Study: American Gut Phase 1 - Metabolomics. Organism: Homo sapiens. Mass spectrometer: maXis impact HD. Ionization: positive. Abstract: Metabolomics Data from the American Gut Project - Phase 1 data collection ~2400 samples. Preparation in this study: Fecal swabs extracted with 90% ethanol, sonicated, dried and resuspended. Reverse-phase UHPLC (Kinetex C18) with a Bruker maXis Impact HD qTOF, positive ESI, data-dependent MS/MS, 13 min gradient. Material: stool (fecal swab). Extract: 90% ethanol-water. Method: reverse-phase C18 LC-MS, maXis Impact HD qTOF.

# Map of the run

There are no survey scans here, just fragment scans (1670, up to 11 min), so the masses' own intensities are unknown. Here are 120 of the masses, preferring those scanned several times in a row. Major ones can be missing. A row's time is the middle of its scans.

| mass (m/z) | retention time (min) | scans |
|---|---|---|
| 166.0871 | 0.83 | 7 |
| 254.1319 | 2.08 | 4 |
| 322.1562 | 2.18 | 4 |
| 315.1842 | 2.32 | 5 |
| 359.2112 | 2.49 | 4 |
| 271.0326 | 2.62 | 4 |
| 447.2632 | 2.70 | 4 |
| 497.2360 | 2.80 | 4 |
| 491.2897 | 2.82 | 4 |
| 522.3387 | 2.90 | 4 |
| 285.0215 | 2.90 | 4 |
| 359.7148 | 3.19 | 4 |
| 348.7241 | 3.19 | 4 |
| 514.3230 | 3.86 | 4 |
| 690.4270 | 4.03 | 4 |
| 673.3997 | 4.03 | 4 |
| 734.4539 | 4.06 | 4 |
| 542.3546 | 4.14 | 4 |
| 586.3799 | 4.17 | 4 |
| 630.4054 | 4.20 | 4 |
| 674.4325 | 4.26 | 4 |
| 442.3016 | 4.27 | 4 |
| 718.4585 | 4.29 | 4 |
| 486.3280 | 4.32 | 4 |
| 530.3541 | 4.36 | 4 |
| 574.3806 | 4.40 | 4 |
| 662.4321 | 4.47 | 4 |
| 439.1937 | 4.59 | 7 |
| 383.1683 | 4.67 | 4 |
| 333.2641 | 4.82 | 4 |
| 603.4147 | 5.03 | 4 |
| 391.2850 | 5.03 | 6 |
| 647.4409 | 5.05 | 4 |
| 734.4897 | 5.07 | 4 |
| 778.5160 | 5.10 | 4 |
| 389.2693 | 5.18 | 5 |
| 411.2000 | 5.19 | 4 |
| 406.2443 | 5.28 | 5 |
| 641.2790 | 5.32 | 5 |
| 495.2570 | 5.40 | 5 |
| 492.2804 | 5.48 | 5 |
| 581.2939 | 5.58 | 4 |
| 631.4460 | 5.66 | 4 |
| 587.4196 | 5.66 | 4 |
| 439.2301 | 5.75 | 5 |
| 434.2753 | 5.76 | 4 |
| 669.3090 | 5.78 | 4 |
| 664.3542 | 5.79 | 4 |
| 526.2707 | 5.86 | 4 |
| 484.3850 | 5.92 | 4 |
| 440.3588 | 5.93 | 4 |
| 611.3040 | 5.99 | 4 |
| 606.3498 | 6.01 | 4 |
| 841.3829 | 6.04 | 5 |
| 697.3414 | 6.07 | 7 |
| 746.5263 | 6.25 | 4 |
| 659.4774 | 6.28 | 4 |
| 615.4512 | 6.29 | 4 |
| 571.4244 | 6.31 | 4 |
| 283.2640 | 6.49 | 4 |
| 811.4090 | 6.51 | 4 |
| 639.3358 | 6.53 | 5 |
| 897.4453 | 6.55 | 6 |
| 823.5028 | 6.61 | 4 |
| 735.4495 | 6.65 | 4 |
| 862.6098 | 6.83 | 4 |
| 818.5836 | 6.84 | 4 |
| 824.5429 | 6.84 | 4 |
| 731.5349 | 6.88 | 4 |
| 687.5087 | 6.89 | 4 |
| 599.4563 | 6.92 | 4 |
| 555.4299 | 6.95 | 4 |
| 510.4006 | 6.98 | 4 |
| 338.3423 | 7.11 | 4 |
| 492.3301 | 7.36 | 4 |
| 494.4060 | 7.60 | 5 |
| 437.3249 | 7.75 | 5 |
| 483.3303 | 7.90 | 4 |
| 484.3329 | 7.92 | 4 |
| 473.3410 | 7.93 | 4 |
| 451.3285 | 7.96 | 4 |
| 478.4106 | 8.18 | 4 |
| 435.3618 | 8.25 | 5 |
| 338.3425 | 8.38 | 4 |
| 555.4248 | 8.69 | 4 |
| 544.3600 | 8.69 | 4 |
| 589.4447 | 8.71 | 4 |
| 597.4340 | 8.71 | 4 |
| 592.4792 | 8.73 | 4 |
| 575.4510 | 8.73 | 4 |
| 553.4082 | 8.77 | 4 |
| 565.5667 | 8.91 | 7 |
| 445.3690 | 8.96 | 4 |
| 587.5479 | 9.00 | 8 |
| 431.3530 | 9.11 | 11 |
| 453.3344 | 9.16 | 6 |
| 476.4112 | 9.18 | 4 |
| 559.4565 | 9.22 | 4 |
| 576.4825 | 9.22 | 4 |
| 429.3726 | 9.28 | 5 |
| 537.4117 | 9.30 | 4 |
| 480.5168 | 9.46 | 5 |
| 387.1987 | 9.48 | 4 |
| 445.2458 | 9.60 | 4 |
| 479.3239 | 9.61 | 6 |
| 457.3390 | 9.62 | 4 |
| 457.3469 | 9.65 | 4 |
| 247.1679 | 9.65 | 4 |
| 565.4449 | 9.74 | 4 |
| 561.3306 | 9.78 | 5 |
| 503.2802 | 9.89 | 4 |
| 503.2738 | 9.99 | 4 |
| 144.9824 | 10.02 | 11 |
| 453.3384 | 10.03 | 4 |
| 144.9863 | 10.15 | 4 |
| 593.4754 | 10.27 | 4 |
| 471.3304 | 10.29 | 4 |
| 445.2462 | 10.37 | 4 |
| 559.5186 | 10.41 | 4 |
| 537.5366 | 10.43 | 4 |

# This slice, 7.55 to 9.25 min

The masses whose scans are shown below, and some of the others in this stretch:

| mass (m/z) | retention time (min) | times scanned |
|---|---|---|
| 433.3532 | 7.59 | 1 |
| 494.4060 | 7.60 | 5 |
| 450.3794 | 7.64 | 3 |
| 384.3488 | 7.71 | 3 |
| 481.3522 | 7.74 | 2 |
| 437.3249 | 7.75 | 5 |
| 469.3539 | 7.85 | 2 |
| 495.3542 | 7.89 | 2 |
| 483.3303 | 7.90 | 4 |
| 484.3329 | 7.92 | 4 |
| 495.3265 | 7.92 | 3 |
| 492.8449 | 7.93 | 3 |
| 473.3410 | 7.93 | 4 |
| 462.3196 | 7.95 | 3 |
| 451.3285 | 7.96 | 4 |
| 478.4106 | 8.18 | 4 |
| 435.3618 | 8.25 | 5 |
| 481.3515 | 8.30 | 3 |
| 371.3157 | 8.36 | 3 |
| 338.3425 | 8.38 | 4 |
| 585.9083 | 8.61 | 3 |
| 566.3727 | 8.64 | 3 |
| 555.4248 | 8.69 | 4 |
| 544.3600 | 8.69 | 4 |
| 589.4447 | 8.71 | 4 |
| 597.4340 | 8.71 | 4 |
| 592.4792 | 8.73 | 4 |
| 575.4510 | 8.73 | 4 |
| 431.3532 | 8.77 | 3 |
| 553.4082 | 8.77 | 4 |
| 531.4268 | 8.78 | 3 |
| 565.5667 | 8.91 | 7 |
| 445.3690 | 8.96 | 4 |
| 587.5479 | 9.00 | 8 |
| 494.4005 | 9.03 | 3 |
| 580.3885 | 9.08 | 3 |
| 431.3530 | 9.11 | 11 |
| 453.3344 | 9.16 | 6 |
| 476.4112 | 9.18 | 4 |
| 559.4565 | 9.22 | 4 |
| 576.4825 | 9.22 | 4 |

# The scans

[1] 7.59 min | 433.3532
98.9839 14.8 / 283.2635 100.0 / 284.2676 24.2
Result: [M+H]+ of C24H48O6; probably 2-[2-[2-(2-hydroxyethoxy)ethoxy]ethoxy]ethyl hexadecanoate, CCCCCCCCCCCCCCCC(=O)OCCOCCOCCOCCO or a near isomer. Confidence 0.80.
Assigned peaks:
- m/z 283.2635 C18H35O2+ loss of C6H14O4

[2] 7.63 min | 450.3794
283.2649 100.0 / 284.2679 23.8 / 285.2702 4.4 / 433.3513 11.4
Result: Appears at about the same time as scan 1, and the two masses fit one molecule, C24H48O6, as [M+H]+ there and [M+NH4]+ here. That would make the ion C24H52NO6+.

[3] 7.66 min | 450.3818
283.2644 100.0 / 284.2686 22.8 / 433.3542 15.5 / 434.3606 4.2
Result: Elutes with scan 1, and the two masses fit one molecule, C24H48O6, as [M+H]+ there and [M+NH4]+ here. So this ion is probably C24H52NO6+.

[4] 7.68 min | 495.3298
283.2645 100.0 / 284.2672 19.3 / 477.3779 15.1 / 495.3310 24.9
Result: Best ion formula, uncertain: C28H47O7+. A better scan would help confirm this.

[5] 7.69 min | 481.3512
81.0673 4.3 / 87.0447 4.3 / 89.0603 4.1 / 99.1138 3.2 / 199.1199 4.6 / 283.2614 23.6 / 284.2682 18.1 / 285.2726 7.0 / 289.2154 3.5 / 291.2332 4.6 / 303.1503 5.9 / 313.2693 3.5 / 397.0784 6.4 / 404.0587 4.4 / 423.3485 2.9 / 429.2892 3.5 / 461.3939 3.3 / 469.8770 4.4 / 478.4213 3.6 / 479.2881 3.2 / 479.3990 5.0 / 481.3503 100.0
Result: Best ion formula, uncertain: C26H50NaO6+. Another ion of the same compound would help confirm this.

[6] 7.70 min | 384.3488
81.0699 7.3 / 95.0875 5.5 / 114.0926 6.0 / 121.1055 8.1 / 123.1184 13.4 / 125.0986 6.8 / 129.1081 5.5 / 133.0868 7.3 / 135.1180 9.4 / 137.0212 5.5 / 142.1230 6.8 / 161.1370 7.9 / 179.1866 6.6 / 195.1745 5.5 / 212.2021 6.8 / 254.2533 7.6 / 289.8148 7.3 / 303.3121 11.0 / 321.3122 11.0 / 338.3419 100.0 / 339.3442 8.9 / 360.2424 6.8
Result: Best ion formula, uncertain: C23H46NO3+. Confidence 0.60.
Assigned peaks:
- m/z 81.0699 C6H9+
- m/z 142.1230 C8H16NO+
- m/z 195.1745 C13H23O+ loss of C10H23NO2
- m/z 338.3419 C22H44NO+ loss of CH2O2

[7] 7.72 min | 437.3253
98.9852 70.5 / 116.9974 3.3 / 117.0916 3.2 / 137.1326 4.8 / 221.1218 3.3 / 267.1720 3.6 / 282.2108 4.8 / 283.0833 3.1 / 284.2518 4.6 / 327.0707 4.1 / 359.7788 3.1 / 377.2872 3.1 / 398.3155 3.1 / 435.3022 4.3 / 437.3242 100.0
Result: Best ion formula, uncertain: C24H46NaO5+. Another ion of the same compound would help confirm this.

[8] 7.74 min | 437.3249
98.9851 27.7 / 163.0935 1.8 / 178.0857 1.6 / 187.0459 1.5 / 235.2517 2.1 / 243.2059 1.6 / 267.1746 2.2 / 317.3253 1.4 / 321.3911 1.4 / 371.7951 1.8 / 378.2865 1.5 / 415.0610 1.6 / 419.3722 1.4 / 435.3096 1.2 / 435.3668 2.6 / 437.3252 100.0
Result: Best ion formula, uncertain: C24H46NaO5+. Another ion of the same compound would help confirm this.

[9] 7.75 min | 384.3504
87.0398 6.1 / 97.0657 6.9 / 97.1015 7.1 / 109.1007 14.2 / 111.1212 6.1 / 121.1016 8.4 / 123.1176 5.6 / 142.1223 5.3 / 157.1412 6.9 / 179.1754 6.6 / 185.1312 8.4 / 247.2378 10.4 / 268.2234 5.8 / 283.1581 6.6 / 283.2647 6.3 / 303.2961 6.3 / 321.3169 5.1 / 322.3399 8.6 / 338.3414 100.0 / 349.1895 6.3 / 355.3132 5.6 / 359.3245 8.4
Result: Low-mass fragments fit 121.1016 C9H13+, 109.1007 C8H13+, 97.1015 C7H13+. Formula: undetermined. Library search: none.

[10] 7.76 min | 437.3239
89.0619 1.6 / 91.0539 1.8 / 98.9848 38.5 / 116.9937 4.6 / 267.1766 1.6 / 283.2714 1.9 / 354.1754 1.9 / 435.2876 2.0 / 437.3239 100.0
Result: Best ion formula, uncertain: C24H46NaO5+. Another ion of the same compound would help confirm this. Confidence 0.68.
Assigned peaks:
- m/z 91.0539 C7H7+
- m/z 437.3239 precursor

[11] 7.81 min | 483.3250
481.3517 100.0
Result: Best ion formula, uncertain: C26H47N2O4S+. Another ion of the same compound would help confirm this. Some main peaks are unassigned, so the spectrum may be mixed.

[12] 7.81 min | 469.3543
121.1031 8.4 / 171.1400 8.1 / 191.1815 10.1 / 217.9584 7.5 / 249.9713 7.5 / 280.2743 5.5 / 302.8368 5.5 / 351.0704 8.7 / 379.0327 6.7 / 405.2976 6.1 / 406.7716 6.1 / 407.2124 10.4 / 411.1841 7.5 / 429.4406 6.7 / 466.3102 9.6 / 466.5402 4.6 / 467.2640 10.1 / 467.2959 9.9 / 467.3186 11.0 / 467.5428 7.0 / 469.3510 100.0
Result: Best ion formula, uncertain: C27H49O6+. A better scan would help confirm this.

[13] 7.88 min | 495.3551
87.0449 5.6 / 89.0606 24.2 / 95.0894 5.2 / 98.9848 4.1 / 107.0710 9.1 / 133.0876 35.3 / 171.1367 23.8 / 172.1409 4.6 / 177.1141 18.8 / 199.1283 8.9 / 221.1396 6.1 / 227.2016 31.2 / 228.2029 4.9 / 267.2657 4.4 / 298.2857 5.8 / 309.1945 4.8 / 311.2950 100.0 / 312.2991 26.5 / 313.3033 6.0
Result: Best ion formula, uncertain: C24H52N2O6P+. A better scan would help confirm this. Confidence 0.78.
Assigned peaks:
- m/z 87.0449 C4H7O2+
- m/z 98.9848 H4O4P+
- m/z 107.0710 C4H11O3+
- m/z 171.1367 C10H19O2+
- m/z 309.1945 C13H30N2O4P+ loss of C11H22O2
- m/z 311.2950 C20H39O2+ loss of C4H13N2O4P

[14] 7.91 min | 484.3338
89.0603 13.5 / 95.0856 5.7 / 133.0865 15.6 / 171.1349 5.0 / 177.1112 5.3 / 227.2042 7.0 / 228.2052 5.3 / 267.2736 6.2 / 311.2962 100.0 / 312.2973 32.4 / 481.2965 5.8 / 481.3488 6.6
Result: Low-mass fragments fit 95.0856 C7H11+, 89.0603 C4H9O2+. Formula: undetermined. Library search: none.

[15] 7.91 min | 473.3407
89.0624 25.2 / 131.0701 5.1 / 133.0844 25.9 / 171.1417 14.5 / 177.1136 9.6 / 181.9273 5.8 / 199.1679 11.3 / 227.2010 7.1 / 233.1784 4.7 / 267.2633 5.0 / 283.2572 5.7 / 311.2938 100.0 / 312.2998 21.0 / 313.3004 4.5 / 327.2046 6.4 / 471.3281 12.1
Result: Tentatively Phylloquinone, CC(=CCC1=C(C)C(=O)c2ccccc2C1=O)CCCC(C)CCCC(C)CCCC(C)C or a related isomer (C31H46O2, [M+Na]+). A better scan would help confirm this. Confidence 0.54.
Assigned peaks:
- m/z 199.1679 C12H23O2+
- m/z 227.2010 C14H27O2+
- m/z 311.2938 C20H39O2+ loss of C11H7Na

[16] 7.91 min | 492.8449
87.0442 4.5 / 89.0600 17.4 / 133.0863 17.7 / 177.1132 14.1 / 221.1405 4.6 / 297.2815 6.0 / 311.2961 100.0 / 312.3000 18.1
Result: Low-mass fragments fit 89.0600 C4H9O2+. Often a marker: 89.0600 (polyethylene glycol unit); isomers are possible. Formula: undetermined. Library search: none.

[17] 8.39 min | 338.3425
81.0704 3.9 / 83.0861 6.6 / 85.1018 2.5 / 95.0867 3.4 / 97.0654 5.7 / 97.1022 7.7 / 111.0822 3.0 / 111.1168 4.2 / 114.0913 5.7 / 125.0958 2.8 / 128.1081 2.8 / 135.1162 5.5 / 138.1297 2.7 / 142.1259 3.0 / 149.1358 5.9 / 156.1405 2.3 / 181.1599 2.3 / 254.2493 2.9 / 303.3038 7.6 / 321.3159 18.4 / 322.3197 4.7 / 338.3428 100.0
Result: Likely formula C22H43NO ([M+H]+, ion C22H44NO+). Confidence 0.95.
Assigned peaks:
- m/z 81.0704 C6H9+
- m/z 83.0861 C6H11+
- m/z 85.1018 C6H13+
- m/z 97.0654 C6H9O+
- m/z 111.1168 C8H15+
- m/z 114.0913 C6H12NO+
- m/z 125.0958 C8H13O+
- m/z 135.1162 C10H15+
- m/z 303.3038 C22H39+ loss of H2O + NH3
- m/z 321.3159 C22H41O+ loss of NH3
- m/z 338.3428 precursor

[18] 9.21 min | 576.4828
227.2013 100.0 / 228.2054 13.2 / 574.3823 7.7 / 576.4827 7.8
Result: The ion is C32H66NO7+. Another ion of the same compound would help confirm this. Confidence 0.92.
Assigned peaks:
- m/z 227.2013 C14H27O2+
- m/z 576.4827 precursor

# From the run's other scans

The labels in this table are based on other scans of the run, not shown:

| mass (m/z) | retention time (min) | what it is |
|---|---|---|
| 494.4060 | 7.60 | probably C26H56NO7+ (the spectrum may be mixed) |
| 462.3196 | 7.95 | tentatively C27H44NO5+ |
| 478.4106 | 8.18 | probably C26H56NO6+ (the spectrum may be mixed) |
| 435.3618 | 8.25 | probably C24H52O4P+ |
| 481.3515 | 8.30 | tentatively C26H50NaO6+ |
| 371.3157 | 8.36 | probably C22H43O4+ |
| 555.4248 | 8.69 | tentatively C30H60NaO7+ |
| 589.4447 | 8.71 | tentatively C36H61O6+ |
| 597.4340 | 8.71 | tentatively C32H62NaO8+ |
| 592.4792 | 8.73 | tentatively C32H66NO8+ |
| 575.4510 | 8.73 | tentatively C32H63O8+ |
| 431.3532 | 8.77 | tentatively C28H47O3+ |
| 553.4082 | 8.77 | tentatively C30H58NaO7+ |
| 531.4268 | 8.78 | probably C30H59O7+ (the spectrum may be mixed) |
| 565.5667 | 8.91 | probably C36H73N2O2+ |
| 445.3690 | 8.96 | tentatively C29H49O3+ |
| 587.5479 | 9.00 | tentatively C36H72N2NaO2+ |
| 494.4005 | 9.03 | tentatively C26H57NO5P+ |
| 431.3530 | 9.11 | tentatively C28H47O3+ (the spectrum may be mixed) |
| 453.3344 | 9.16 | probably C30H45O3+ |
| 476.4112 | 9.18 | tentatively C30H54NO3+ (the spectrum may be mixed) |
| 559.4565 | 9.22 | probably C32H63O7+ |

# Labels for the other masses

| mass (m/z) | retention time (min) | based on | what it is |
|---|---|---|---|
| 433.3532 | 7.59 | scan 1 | likely 2-[2-[2-(2-hydroxyethoxy)ethoxy]ethoxy]ethyl hexadecanoate or an isomer, C24H48O6 [M+H]+, usually a lab contaminant |
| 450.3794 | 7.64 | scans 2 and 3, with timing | probably [M+NH4]+ of the molecule that gives 433.3532 (C24H48O6), usually a lab contaminant |
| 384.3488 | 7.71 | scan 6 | tentatively C23H46NO3+ |
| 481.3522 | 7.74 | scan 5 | tentatively C26H50NaO6+ |
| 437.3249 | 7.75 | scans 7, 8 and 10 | tentatively C24H46NaO5+ |
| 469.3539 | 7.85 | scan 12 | tentatively C27H49O6+ |
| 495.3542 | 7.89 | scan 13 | tentatively C24H52N2O6P+ |
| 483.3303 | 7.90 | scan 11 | tentatively C26H47N2O4S+ (the spectrum may be mixed) |
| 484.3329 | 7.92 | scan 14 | unlabelled |
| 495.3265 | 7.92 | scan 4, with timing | tentatively C28H47O7+, though it may just be [M+2Na-H]+ of the molecule that gives 473.3410 (tentatively Phylloquinone or an isomer) |
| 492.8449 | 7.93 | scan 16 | unlabelled |
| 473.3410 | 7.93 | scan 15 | tentatively Phylloquinone or an isomer, C31H46O2 [M+Na]+ |
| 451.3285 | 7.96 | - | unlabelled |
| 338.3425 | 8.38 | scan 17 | probably C22H43NO [M+H]+ |
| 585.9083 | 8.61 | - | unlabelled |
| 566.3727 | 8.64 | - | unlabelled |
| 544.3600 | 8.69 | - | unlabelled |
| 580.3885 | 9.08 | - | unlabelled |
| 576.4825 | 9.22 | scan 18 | probably C32H66NO7+ |

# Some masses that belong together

- At 7.59 min, 2 masses probably come from one molecule, likely 2-[2-[2-(2-hydroxyethoxy)ethoxy]ethoxy]ethyl hexadecanoate or an isomer (C24H48O6), usually a lab contaminant: 433.3532 [M+H]+ and 450.3794 [M+NH4]+.